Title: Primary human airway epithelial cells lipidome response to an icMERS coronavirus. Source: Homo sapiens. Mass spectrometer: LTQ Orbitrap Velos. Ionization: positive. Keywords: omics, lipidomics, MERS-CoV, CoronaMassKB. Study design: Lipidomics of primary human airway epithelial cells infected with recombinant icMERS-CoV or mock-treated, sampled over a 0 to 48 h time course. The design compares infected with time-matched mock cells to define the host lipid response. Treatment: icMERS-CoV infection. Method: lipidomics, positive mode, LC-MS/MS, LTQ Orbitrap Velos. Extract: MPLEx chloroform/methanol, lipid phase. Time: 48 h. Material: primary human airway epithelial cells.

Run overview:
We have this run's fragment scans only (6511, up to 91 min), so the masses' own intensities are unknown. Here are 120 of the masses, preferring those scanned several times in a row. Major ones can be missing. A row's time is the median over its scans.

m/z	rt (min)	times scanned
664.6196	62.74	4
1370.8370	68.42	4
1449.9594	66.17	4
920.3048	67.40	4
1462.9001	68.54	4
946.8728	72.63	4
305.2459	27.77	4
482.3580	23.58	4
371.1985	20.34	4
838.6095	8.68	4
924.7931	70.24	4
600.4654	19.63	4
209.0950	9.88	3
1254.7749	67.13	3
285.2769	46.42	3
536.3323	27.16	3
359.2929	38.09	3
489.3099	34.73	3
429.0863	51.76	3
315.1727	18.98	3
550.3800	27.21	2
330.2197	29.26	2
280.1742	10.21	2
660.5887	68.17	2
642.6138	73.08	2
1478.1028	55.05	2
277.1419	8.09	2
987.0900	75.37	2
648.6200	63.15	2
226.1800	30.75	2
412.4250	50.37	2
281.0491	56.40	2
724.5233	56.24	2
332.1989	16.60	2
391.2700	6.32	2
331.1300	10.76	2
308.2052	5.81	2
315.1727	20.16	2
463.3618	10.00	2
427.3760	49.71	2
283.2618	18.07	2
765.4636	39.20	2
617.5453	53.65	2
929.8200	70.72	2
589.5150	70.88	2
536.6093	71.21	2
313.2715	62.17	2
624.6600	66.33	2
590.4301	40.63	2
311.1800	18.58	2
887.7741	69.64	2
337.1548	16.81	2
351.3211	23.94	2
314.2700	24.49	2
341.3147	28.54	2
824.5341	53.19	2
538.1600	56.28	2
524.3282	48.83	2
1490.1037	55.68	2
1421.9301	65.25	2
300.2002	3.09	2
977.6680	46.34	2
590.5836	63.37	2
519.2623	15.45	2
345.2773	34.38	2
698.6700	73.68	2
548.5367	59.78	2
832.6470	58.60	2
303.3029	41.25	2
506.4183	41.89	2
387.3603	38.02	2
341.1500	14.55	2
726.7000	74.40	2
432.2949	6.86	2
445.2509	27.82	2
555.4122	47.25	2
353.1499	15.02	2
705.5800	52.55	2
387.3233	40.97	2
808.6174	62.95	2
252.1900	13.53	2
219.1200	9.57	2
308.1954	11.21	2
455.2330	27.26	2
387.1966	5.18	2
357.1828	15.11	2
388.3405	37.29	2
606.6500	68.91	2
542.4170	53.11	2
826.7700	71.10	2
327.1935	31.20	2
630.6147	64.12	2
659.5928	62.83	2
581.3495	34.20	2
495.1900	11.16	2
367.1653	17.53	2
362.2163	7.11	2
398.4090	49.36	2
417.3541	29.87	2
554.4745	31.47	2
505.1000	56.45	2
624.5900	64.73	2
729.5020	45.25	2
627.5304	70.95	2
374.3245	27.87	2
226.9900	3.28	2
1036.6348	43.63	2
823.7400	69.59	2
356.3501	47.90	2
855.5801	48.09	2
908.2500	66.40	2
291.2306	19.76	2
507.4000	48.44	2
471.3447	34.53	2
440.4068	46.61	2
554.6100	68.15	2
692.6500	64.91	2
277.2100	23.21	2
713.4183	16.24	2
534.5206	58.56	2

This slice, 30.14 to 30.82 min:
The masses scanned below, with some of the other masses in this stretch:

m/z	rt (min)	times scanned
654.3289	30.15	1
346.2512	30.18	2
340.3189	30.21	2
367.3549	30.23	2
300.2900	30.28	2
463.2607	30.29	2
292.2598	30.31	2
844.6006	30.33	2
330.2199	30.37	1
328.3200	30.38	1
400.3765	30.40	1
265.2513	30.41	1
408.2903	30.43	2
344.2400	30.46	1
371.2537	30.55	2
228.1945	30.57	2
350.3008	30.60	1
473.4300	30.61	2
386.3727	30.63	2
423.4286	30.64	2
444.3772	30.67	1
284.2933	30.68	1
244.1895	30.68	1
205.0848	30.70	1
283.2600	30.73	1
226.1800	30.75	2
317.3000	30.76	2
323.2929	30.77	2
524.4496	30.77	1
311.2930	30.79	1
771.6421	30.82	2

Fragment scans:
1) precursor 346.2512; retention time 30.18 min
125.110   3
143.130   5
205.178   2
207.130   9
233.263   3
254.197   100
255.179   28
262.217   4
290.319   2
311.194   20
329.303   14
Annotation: Ion formula probably C25H32N+. A better scan would help confirm this. Much of the strong signal is not assigned to this ion.

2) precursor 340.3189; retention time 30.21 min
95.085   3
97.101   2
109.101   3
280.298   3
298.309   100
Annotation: Composition C21H42NO2+; not identified further. Confidence 1.00.
Peaks:
m/z 298.309 C19H40NO+

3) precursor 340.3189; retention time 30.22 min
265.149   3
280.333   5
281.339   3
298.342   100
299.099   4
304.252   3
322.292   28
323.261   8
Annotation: Composition C21H42NO2+; not identified further. A better scan would help confirm this. Much of the strong signal is not assigned to this ion.

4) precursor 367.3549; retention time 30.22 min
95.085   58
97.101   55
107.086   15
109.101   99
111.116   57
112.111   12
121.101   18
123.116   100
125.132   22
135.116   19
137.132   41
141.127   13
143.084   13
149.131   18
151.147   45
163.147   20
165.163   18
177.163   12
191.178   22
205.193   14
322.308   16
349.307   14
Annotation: C24H47O2+; most likely C24H46O2 as [M+H]+. No structure assigned. Confidence 0.95.
Peaks:
m/z 191.178 C14H23+
m/z 177.163 C13H21+
m/z 165.163 C12H21+
m/z 163.147 C12H19+
m/z 151.147 C11H19+
m/z 149.131 C11H17+
m/z 141.127 C9H17O+
m/z 137.132 C10H17+
m/z 135.116 C10H15+
m/z 125.132 C9H17+
m/z 123.116 C9H15+
m/z 121.101 C9H13+
m/z 111.116 C8H15+
m/z 109.101 C8H13+
m/z 107.086 C8H11+
m/z 97.101 C7H13+
m/z 95.085 C7H11+

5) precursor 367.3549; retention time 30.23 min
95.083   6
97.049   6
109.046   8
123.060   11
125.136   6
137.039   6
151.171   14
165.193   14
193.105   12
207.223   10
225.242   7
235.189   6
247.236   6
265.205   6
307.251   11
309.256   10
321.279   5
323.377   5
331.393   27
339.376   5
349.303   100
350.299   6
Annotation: Ion formula probably C24H47O2+. Much of the strong signal is not assigned to this ion.

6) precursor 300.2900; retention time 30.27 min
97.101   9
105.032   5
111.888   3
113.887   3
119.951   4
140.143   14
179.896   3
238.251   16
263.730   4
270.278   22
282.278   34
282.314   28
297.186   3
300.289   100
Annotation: C18H38NO2+; most likely C18H37NO2 as [M+H]+. No structure assigned. Confidence 0.97.
Peaks:
m/z 300.289 C18H38NO2+ precursor
m/z 282.278 C18H36NO+
m/z 270.278 C17H36NO+
m/z 238.251 C16H32N+
m/z 140.143 C9H18N+
m/z 97.101 C7H13+

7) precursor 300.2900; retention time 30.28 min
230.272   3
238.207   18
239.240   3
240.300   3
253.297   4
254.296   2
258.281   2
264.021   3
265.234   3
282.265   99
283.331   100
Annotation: Composition C18H38NO2+; not identified further. A better scan would help confirm this. Much of the strong signal is not assigned to this ion.

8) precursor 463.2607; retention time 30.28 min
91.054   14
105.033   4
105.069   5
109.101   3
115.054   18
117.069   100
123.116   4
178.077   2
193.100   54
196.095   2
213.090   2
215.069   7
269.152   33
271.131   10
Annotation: Small ions: 117.069 C9H9+, 115.054 C9H7+, 91.054 C7H7+. Tentative formulas, best first: C25H39N2O4S+, score 0.15. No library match.

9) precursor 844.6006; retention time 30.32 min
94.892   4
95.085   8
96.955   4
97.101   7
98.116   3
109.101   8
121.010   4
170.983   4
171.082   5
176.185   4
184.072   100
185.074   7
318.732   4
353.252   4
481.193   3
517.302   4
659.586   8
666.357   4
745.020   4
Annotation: C46H87NO10P+; most likely C46H86NO10P as [M+H]+. No structure assigned. Confidence 0.93. Likely class: Glycerophospholipids.
Peaks:
m/z 353.252 C17H37O7+
m/z 184.072 C5H15NO4P+
m/z 109.101 C8H13+
m/z 97.101 C7H13+
m/z 95.085 C7H11+

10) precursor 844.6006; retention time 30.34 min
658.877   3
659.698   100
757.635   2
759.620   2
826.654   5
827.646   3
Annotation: Composition C46H87NO10P+; not identified further. A better scan would help confirm this. Much of the strong signal is not assigned to this ion.

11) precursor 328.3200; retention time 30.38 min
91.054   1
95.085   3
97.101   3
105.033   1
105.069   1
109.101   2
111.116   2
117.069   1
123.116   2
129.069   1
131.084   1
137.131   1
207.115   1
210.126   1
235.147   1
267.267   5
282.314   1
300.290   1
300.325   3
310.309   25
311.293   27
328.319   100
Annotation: Tentatively NAE 18:0, CCCCCCCCCCCCCCCCCC(=O)NCCO or a related isomer (C20H41NO2, [M+H]+). Confidence 0.69. Likely class: Organonitrogen compounds.
Peaks:
m/z 328.319 C20H42NO2+ precursor
m/z 311.293 C20H39O2+
m/z 310.309 C20H40NO+
m/z 300.325 C19H42NO+
m/z 267.267 C18H35O+
m/z 123.116 C9H15+
m/z 111.116 C8H15+
m/z 109.101 C8H13+
m/z 105.069 C8H9+
m/z 97.101 C7H13+
m/z 95.085 C7H11+
m/z 91.054 C7H7+

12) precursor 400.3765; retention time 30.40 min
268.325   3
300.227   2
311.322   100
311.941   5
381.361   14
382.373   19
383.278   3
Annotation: Ion formula probably C24H50NO3+. Much of the strong signal is not assigned to this ion.

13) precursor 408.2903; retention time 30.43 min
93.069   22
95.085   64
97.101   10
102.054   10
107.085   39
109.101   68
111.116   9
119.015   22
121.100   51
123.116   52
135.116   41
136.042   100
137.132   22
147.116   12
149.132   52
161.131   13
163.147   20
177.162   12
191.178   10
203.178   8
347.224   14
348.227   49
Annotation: C24H42NO2S+; most likely C24H41NO2S as [M+H]+. No structure assigned. Confidence 0.93. Likely class: Prenol lipids.
Peaks:
m/z 203.178 C15H23+
m/z 191.178 C14H23+
m/z 177.162 C13H21+
m/z 163.147 C12H19+
m/z 161.131 C12H17+
m/z 149.132 C11H17+
m/z 147.116 C11H15+
m/z 137.132 C10H17+
m/z 136.042 C4H10NO2S+
m/z 135.116 C10H15+
m/z 123.116 C9H15+
m/z 121.100 C9H13+
m/z 119.015 C4H7O2S+
m/z 111.116 C8H15+
m/z 109.101 C8H13+
m/z 107.085 C8H11+
m/z 102.054 C4H8NO2+
m/z 97.101 C7H13+
m/z 95.085 C7H11+
m/z 93.069 C7H9+
Candidates for C24H41NO2S [M+H]+, with the chance of each:
COC(=O)C(N)CSCC=C(C)CCC=C(C)CCC=C(C)CCC=C(C)C (0.33)
COC(=O)C(CS)NCC=C(C)CCC=C(C)CCC=C(C)CCC=C(C)C (0.05)
COC(=O)C(N)CSC(C=C(C)CCC=C(C)C)CC=C(C)CCC=C(C)C (0.03)
not listed (0.59)

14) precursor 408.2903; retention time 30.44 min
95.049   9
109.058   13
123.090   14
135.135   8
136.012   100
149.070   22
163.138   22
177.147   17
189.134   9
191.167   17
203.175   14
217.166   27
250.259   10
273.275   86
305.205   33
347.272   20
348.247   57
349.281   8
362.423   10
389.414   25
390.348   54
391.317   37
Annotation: Composition C24H42NO2S+; not identified further. A better scan would help confirm this. Much of the strong signal is not assigned to this ion.

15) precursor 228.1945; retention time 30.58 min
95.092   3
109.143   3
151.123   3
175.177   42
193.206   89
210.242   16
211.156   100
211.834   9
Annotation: Ion formula probably C13H26NO2+. Much of the strong signal is not assigned to this ion.

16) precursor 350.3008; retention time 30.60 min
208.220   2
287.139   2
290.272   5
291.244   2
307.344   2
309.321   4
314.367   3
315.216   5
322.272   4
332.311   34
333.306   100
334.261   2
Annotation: Composition C20H41NNaO2+; not identified further. Another ion of the same compound would help confirm this.

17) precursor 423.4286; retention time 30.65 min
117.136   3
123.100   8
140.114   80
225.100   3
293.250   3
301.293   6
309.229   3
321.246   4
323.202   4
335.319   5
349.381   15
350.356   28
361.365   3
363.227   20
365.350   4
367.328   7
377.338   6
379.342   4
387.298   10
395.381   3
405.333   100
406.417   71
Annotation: Composition C27H55N2O+; not identified further. A better scan would help confirm this. Much of the strong signal is not assigned to this ion.

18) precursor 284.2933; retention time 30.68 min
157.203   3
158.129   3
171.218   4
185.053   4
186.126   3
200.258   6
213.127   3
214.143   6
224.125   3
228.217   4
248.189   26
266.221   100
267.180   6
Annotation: Composition C18H38NO+; not identified further. Much of the strong signal is not assigned to this ion.

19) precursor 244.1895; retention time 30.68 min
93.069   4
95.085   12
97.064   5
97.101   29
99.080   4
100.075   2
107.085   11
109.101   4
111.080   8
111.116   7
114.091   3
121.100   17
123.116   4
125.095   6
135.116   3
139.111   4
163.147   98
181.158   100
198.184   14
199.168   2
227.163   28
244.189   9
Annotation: Composition C13H26NO3+; not identified further. Confidence 1.00.
Peaks:
m/z 244.189 C13H26NO3+ precursor
m/z 227.163 C13H23O3+
m/z 198.184 C12H24NO+
m/z 181.158 C12H21O+
m/z 163.147 C12H19+
m/z 125.095 C8H13O+
m/z 123.116 C9H15+
m/z 121.100 C9H13+
m/z 111.116 C8H15+
m/z 111.080 C7H11O+
m/z 109.101 C8H13+
m/z 107.085 C8H11+
m/z 97.101 C7H13+
m/z 97.064 C6H9O+
m/z 95.085 C7H11+
m/z 93.069 C7H9+

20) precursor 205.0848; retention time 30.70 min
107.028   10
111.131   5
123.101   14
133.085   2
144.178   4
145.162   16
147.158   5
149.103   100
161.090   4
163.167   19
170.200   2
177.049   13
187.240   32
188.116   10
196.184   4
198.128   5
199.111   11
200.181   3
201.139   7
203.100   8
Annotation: Ion formula probably C12H13O3+. A better scan would help confirm this. Much of the strong signal is not assigned to this ion.

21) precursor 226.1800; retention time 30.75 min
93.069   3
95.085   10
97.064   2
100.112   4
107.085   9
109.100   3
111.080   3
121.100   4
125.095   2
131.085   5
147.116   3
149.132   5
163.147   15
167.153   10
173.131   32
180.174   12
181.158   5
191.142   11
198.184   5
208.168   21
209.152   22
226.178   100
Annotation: Composition C13H24NO2+; not identified further. Confidence 1.00.
Peaks:
m/z 226.178 C13H24NO2+ precursor
m/z 209.152 C13H21O2+
m/z 208.168 C13H22NO+
m/z 198.184 C12H24NO+
m/z 191.142 C13H19O+
m/z 181.158 C12H21O+
m/z 180.174 C12H22N+
m/z 173.131 C13H17+
m/z 163.147 C12H19+
m/z 149.132 C11H17+
m/z 147.116 C11H15+
m/z 131.085 C10H11+
m/z 125.095 C8H13O+
m/z 121.100 C9H13+
m/z 111.080 C7H11O+
m/z 109.100 C8H13+
m/z 107.085 C8H11+
m/z 100.112 C6H14N+
m/z 97.064 C6H9O+
m/z 95.085 C7H11+
m/z 93.069 C7H9+

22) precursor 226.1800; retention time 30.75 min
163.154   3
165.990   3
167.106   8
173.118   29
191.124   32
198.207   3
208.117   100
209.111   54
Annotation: Composition C13H24NO2+; not identified further. A better scan would help confirm this. Much of the strong signal is not assigned to this ion.

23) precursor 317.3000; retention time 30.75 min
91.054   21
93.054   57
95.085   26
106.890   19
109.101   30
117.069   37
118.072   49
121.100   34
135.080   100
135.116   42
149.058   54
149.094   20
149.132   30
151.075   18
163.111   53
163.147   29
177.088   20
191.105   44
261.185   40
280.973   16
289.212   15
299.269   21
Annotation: Small ions: 117.069 C9H9+, 109.101 C8H13+, 95.085 C7H11+, 93.054 C3H9O3+, 91.054 C7H7+. No confident formula. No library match.

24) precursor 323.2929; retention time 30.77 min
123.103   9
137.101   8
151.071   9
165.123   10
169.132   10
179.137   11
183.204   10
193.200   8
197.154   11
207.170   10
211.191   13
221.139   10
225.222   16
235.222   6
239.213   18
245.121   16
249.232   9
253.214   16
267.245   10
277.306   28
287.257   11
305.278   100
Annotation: Ion formula probably C21H39O2+.

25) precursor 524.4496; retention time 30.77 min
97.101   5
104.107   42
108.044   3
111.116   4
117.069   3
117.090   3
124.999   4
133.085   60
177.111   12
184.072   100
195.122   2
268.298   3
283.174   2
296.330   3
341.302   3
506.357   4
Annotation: Small ions: 104.107 C5H14NO+, 97.101 C7H13+. No confident formula. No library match.

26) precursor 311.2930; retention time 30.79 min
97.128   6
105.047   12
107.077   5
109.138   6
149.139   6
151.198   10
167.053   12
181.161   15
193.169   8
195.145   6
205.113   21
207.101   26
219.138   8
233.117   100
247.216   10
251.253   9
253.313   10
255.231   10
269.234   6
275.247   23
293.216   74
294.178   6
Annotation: Mass differences fit C4H8 to 255.231. No confident formula. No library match.

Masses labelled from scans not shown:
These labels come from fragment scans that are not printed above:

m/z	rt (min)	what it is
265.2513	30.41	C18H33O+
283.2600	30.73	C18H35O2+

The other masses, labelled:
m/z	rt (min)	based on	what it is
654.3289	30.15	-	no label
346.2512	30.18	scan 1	tentatively C25H32N+ (the spectrum may be mixed)
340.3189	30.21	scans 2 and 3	C21H42NO2+
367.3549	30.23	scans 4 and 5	probably C24H46O2 [M+H]+
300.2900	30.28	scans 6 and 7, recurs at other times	probably C18H37NO2 [M+H]+ (perhaps background, or a peak's tail)
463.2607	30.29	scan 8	no label
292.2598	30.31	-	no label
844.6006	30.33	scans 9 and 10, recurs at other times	probably C46H86NO10P [M+H]+ (perhaps background, or a peak's tail)
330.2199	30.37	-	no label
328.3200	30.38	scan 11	tentatively NAE 18:0 or an isomer, C20H41NO2 [M+H]+
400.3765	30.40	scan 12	tentatively C24H50NO3+ (the spectrum may be mixed)
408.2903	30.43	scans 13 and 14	probably C24H41NO2S [M+H]+
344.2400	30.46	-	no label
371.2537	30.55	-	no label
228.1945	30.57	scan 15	tentatively C13H26NO2+ (the spectrum may be mixed)
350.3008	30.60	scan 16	probably C20H41NNaO2+
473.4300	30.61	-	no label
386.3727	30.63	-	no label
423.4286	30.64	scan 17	probably C27H55N2O+ (the spectrum may be mixed)
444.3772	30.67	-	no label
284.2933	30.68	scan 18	probably C18H38NO+ (the spectrum may be mixed)
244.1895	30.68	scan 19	C13H26NO3+
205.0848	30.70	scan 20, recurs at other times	tentatively C12H13O3+ (the spectrum may be mixed) (perhaps background, or a peak's tail)
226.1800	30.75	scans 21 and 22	C13H24NO2+
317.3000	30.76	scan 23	no label
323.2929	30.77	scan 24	tentatively C21H39O2+
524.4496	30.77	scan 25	no label
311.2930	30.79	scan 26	no label
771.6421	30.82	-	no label